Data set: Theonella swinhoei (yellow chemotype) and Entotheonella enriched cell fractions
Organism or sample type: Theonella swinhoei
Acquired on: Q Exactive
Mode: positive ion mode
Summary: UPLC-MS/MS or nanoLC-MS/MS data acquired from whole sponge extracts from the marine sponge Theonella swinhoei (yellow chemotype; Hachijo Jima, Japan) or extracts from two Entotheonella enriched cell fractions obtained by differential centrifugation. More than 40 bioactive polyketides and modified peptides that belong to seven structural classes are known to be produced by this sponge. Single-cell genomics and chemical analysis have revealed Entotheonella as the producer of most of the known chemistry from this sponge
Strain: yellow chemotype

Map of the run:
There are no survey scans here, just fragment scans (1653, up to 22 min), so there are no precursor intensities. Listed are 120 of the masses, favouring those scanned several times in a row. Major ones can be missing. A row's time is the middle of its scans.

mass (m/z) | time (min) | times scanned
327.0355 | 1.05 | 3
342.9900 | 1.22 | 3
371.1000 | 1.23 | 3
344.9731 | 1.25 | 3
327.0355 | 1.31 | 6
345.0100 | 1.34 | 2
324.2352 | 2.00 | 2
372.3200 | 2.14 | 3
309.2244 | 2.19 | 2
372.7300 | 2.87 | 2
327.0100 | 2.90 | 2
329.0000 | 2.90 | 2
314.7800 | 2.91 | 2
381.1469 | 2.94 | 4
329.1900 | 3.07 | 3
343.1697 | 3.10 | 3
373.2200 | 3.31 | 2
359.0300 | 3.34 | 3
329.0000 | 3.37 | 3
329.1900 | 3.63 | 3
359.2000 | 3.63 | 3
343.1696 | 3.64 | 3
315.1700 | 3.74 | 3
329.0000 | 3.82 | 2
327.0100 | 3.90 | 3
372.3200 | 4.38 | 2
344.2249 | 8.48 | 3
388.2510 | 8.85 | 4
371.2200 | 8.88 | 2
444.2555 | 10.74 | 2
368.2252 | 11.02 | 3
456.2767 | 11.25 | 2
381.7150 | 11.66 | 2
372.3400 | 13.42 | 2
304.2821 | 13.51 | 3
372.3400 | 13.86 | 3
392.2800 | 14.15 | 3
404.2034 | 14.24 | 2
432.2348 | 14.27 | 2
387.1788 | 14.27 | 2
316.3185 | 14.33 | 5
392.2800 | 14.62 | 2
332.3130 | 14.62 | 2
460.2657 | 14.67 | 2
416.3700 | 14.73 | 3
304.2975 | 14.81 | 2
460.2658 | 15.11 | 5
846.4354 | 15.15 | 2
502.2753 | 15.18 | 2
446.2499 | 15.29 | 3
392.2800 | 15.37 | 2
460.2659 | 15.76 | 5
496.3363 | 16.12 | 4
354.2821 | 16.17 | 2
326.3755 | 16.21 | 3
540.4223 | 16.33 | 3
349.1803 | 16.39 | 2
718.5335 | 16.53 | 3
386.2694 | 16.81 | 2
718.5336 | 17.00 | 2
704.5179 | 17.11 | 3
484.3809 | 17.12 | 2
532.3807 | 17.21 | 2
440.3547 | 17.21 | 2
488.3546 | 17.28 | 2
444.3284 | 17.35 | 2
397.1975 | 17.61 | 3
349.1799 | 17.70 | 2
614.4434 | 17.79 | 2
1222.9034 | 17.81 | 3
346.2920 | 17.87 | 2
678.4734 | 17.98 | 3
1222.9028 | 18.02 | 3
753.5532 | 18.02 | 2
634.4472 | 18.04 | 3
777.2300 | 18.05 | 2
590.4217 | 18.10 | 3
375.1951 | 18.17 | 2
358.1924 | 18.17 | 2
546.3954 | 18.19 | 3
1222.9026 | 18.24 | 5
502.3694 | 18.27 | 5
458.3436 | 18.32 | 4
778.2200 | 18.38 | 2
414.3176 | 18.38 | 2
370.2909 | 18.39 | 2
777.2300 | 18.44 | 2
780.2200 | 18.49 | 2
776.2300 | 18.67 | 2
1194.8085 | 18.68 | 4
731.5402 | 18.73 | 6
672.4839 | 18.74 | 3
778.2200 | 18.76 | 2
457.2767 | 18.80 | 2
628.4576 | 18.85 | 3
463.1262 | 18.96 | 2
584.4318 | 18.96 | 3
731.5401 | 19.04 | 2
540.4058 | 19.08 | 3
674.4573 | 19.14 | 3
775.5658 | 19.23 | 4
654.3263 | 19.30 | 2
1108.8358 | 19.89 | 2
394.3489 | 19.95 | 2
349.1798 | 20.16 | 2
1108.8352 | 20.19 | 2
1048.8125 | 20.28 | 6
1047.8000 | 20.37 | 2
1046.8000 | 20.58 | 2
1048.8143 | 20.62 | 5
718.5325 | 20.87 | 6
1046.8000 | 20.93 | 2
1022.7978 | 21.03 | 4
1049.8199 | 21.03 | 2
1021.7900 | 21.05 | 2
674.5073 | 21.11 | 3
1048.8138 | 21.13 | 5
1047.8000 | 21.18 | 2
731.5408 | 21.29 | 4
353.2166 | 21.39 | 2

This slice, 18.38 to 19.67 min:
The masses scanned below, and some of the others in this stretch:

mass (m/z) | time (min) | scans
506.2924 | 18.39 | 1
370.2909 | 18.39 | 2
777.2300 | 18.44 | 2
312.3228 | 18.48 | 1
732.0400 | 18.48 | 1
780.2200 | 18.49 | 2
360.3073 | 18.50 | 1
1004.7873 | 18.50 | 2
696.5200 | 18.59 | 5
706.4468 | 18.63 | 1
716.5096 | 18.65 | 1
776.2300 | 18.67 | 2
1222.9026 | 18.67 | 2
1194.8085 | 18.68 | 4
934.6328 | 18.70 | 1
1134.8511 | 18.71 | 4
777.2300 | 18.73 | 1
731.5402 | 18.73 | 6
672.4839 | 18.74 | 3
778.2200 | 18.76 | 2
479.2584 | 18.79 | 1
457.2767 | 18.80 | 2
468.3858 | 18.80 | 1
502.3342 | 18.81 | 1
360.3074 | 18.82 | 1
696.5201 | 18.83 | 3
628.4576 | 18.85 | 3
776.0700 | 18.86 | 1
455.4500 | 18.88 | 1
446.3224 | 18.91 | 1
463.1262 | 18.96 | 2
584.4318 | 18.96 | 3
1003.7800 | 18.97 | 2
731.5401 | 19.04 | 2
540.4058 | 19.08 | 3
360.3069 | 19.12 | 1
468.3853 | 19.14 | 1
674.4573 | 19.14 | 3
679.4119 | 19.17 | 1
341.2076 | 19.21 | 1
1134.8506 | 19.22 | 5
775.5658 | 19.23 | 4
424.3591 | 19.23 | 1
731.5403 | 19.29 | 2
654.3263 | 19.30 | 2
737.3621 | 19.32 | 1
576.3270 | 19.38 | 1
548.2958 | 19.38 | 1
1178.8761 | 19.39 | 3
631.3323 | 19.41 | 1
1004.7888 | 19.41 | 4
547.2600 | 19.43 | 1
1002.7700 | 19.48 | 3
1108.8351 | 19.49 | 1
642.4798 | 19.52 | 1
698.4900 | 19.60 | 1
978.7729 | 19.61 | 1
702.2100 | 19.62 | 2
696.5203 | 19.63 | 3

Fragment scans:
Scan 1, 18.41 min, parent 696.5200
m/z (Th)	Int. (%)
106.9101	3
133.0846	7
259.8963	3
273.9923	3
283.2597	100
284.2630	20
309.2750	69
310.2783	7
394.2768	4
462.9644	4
Composition C36H74NO11+; not identified further. A better scan would help confirm this. Some main peaks are unassigned, so the spectrum may be mixed.

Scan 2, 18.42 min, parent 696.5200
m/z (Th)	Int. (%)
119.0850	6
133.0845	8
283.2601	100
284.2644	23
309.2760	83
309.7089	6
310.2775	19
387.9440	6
[M+NH4]+ of C36H70O11; a weak lead is CCCCCCCCC=CCCCCCCCC(=O)OCCOCCOCCOCCOCCOCCOCCOCCOCCO or something close to it.
Peak formulas, by exact mass:
  119.0850 C9H11+
  133.0845 C6H13O3+
  283.2601 C18H35O2+
  309.2760 C20H37O2+

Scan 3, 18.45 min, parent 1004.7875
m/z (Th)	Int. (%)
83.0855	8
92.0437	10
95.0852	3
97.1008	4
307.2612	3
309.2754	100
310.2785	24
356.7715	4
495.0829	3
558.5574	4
Ion C56H110NO13+, likely [M+NH4]+ of C56H106O13; structure open.
Structure candidates for C56H106O13 [M+NH4]+, most likely first:
  CCCCCCCCC=CCCCCCCCC(=O)OCCOCCOCCOCCOCCOCCOCCOCCOCCOCCOC(=O)CCCCCCCC=CCCCCCCCC (in silico): 14%
  not listed: 86%
Peak formulas, by exact mass:
  83.0855 C6H11+
  309.2754 C20H37O2+

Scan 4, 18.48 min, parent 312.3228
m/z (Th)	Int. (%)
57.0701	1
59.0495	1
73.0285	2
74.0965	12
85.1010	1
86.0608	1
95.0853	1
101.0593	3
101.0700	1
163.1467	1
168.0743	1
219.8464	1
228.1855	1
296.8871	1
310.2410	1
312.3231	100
Candidate ion formulas, none certain: C20H42NO+ 0.68. If right, neutral C20H41NO, [M+H]+. If C20H42NO+: fragments: 163.1467 C12H19+, 95.0853 C7H11+, 85.1010 C6H13+, 74.0965 C4H12N+, 59.0495 C3H7O+, 57.0701 C4H9+.

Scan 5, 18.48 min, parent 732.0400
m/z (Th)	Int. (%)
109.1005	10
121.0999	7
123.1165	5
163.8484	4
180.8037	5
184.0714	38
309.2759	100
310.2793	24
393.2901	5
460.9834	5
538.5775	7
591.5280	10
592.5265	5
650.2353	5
Small ions: 121.0999 C9H13+, 109.1005 C8H13+.

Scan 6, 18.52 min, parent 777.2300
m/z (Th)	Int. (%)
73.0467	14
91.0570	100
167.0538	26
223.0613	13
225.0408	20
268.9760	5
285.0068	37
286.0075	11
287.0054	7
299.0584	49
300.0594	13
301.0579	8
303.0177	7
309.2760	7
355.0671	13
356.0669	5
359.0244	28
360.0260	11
Reads as siloxane background ion.

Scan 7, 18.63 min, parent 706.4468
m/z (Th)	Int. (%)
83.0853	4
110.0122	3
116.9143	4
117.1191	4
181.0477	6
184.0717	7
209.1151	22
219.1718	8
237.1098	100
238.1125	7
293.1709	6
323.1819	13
Tentative composition C39H64NO10+.
Peak formulas, by exact mass:
  83.0853 C6H11+
  181.0477 C9H9O4+
  209.1151 C12H17O3+
  219.1718 C15H23O+
  237.1098 C13H17O4+
  323.1819 C18H27O5+

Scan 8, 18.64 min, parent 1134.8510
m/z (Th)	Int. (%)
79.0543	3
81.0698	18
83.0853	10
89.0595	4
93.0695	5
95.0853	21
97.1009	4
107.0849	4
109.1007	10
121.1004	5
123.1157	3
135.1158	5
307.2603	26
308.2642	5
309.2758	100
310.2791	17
Small ions: 109.1007 C8H13+, 95.0853 C7H11+, 83.0853 C6H11+, 81.0698 C6H9+.

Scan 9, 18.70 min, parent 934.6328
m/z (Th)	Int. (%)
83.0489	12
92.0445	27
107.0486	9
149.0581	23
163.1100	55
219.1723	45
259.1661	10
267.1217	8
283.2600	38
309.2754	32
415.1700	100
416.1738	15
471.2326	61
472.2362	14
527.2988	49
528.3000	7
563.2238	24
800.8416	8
Small ions: 107.0486 C7H7O+, 83.0489 C5H7O+.

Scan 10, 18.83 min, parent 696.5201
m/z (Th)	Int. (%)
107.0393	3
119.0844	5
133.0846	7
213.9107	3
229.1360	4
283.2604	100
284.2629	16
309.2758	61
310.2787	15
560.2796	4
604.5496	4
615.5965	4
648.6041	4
[M+NH4]+ of C36H70O11; a weak lead is CCCCCCCCC=CCCCCCCCC(=O)OCCOCCOCCOCCOCCOCCOCCOCCOCCO or something close to it.
Peak formulas, by exact mass:
  119.0844 C9H11+
  133.0846 C6H13O3+
  283.2604 C18H35O2+
  309.2758 C20H37O2+

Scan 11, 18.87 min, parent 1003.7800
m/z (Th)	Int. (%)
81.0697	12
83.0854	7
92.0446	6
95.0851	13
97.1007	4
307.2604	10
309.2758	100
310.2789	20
Small ions: 95.0851 C7H11+, 83.0854 C6H11+, 81.0697 C6H9+.

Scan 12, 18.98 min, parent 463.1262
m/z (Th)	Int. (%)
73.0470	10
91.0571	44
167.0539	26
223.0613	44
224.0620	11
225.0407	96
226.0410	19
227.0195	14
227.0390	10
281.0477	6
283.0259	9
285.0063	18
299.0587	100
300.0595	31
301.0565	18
Reads as siloxane background ion.

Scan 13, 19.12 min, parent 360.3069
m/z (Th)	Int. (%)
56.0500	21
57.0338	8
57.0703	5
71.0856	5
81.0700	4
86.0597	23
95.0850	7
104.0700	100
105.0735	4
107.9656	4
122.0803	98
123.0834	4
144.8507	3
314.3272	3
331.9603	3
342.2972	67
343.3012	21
Ion C20H42NO4+, likely [M+H]+ of C20H41NO4; structure open. Likely class: Fatty Acyls.
Structure candidates for C20H41NO4 [M+H]+, most likely first:
  [2-amino-3-hydroxy-2-(hydroxymethyl)propyl] hexadecanoate, CCCCCCCCCCCCCCCC(=O)OCC(N)(CO)CO: 10%
  [bis(2-hydroxyethyl)amino] hexadecanoate, CCCCCCCCCCCCCCCC(=O)ON(CCO)CCO: 5%
  not listed: 85%
Peak formulas, by exact mass:
  56.0500 C3H6N+
  57.0338 C3H5O+
  57.0703 C4H9+
  71.0856 C5H11+
  86.0597 C4H8NO+
  95.0850 C7H11+
  104.0700 C4H10NO2+
  122.0803 C4H12NO3+
  342.2972 C20H40NO3+ (loss of H2O)

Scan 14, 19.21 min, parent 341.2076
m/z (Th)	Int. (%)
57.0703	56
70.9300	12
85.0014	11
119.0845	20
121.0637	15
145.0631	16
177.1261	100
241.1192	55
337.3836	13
Tentative composition C22H29O3+.
Peak formulas, by exact mass:
  57.0703 C4H9+
  119.0845 C9H11+
  121.0637 C8H9O+
  145.0631 C10H9O+
  177.1261 C12H17O+

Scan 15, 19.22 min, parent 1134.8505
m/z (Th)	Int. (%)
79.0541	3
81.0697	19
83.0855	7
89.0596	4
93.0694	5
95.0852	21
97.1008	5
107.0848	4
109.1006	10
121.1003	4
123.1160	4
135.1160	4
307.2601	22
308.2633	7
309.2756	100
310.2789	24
Small ions: 109.1006 C8H13+, 97.1008 C7H13+, 95.0852 C7H11+, 93.0694 C7H9+, 83.0855 C6H11+, 81.0697 C6H9+.

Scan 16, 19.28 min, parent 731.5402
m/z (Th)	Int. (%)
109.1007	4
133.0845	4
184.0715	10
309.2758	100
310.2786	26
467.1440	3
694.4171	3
Candidate ion formulas, none certain: C44H75O8+ 0.46.

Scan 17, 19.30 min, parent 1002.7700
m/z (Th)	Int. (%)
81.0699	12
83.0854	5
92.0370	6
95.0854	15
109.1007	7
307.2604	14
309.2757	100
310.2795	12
Small ions: 109.1007 C8H13+, 95.0854 C7H11+, 83.0854 C6H11+, 81.0699 C6H9+.

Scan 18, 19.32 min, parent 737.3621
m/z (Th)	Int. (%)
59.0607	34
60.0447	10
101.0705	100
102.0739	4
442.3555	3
Small ions: 101.0705 C4H9N2O+, 60.0447 C2H6NO+, 59.0607 C2H7N2+.

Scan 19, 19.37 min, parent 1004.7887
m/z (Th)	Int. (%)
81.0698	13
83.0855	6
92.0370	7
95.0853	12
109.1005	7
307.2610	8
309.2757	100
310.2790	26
Ion C56H110NO13+, likely [M+NH4]+ of C56H106O13; structure open.
Structure candidates for C56H106O13 [M+NH4]+, most likely first:
  CCCCCCCCC=CCCCCCCCC(=O)OCCOCCOCCOCCOCCOCCOCCOCCOCCOCCOC(=O)CCCCCCCC=CCCCCCCCC (in silico): 14%
  not listed: 86%
Peak formulas, by exact mass:
  81.0698 C6H9+
  83.0855 C6H11+
  95.0853 C7H11+
  109.1005 C8H13+
  307.2610 C20H35O2+
  309.2757 C20H37O2+

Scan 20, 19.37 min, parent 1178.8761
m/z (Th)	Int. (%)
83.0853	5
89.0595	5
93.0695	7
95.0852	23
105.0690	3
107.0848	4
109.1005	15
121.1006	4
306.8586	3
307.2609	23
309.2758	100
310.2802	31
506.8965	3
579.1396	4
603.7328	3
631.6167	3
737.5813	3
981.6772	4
Small ions: 109.1005 C8H13+, 95.0852 C7H11+, 93.0695 C7H9+, 83.0853 C6H11+.

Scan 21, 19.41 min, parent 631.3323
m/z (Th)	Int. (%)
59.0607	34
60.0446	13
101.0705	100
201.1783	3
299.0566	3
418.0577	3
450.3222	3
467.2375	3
Small ions: 101.0705 C4H9N2O+, 60.0446 C2H6NO+, 59.0607 C2H7N2+. Candidate ion formulas, none certain: C37H47N2O7+ 0.16.

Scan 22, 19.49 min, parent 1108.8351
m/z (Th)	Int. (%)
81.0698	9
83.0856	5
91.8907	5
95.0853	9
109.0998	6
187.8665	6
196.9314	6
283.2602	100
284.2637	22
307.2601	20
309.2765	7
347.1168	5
Small ions: 109.0998 C8H13+, 95.0853 C7H11+, 83.0856 C6H11+, 81.0698 C6H9+.

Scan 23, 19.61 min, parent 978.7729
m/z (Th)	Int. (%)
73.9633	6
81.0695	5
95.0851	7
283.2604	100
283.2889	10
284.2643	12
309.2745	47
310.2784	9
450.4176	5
Small ions: 95.0851 C7H11+, 81.0695 C6H9+.

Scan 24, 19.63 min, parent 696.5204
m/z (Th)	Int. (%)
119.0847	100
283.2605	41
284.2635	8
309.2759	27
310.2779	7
Tentative composition C36H74NO11+.
Structure candidates for C36H70O11 [M+NH4]+, most likely first:
  CCCCCCCCC=CCCCCCCCC(=O)OCCOCCOCCOCCOCCOCCOCCOCCOCCO: 51%
  not listed: 49%
Peak formulas, by exact mass:
  119.0847 C9H11+
  283.2605 C18H35O2+
  309.2759 C20H37O2+

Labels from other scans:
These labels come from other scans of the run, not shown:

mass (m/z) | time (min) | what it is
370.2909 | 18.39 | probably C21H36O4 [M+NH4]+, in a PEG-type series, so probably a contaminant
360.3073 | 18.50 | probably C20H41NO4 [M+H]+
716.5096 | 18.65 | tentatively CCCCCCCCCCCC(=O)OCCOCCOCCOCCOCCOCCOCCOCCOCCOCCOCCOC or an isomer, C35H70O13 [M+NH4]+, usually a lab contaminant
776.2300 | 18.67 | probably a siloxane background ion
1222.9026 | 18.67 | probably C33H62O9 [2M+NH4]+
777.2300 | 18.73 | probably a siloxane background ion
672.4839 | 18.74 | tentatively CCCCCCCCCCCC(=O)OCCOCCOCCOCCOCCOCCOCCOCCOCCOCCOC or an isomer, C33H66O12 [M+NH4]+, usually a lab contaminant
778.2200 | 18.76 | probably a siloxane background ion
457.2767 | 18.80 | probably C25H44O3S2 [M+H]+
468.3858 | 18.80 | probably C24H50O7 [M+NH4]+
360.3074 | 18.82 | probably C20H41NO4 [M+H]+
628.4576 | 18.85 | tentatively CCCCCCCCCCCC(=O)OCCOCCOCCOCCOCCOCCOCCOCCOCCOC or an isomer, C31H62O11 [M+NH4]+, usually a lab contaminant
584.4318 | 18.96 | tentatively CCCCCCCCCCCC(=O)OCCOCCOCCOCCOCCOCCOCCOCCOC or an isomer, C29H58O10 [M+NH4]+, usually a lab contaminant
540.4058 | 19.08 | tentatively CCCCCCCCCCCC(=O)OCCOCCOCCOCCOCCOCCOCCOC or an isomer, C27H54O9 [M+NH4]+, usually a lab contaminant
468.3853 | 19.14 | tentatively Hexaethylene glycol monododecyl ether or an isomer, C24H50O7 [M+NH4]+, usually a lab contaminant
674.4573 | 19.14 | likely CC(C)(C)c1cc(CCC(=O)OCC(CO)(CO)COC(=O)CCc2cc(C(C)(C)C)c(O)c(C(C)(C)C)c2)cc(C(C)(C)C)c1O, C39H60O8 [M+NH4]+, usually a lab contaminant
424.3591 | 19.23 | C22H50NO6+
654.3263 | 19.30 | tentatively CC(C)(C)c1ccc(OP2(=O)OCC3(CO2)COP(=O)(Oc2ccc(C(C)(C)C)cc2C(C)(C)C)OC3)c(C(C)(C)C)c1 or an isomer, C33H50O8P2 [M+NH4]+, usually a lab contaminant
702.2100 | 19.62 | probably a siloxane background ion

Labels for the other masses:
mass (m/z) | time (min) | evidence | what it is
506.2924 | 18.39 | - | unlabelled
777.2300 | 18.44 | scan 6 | probably a siloxane background ion
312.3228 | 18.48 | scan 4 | unlabelled
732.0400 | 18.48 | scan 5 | unlabelled
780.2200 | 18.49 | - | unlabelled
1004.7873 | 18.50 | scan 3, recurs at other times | probably C56H106O13 [M+NH4]+ (perhaps background, or a peak's tail)
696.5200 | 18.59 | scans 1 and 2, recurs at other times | tentatively CCCCCCCCC=CCCCCCCCC(=O)OCCOCCOCCOCCOCCOCCOCCOCCOCCO or an isomer, C36H70O11 [M+NH4]+, usually a lab contaminant (perhaps background, or a peak's tail)
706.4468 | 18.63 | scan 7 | tentatively C39H64NO10+
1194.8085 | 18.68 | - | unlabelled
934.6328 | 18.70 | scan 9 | unlabelled
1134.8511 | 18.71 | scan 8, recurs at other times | unlabelled (perhaps background, or a peak's tail)
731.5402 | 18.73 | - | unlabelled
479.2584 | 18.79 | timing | probably [M+Na]+ of the molecule that gives 457.2767 (C25H44O3S2)
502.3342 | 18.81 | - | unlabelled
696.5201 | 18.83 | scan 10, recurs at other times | tentatively CCCCCCCCC=CCCCCCCCC(=O)OCCOCCOCCOCCOCCOCCOCCOCCOCCO or an isomer, C36H70O11 [M+NH4]+, usually a lab contaminant (perhaps background, or a peak's tail)
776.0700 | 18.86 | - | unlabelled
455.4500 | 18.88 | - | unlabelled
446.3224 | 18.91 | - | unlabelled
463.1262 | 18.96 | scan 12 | probably a siloxane background ion
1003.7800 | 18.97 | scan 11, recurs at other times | unlabelled (perhaps background, or a peak's tail)
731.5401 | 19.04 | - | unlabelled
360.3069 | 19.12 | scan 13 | probably C20H41NO4 [M+H]+
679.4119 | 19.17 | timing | probably [M+Na]+ of the molecule that gives 674.4573 (C39H60O8), usually a lab contaminant
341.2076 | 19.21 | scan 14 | tentatively C22H29O3+
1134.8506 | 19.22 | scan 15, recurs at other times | unlabelled (perhaps background, or a peak's tail)
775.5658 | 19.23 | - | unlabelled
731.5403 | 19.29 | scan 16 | unlabelled
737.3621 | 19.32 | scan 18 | unlabelled
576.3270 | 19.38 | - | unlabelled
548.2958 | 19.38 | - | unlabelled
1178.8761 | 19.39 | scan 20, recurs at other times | unlabelled (perhaps background, or a peak's tail)
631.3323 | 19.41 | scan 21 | unlabelled
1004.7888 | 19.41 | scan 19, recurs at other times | probably C56H106O13 [M+NH4]+ (perhaps background, or a peak's tail)
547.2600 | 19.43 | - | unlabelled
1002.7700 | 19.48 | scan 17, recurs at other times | unlabelled (perhaps background, or a peak's tail)
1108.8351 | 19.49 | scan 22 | unlabelled
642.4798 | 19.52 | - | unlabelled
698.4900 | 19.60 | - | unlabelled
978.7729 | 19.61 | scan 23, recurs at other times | unlabelled (perhaps background, or a peak's tail)
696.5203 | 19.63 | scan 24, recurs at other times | tentatively C36H74NO11+ (perhaps background, or a peak's tail)

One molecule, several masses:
- At 18.80 min, 2 masses probably come from one molecule, C25H44O3S2: 457.2767 [M+H]+ and 479.2584 [M+Na]+.
- At 19.14 min, 2 masses probably come from one molecule, likely CC(C)(C)c1cc(CCC(=O)OCC(CO)(CO)COC(=O)CCc2cc(C(C)(C)C)c(O)c(C(C)(C)C)c2)cc(C(C)(C)C)c1O (C39H60O8), usually a lab contaminant: 674.4573 [M+NH4]+ and 679.4119 [M+Na]+.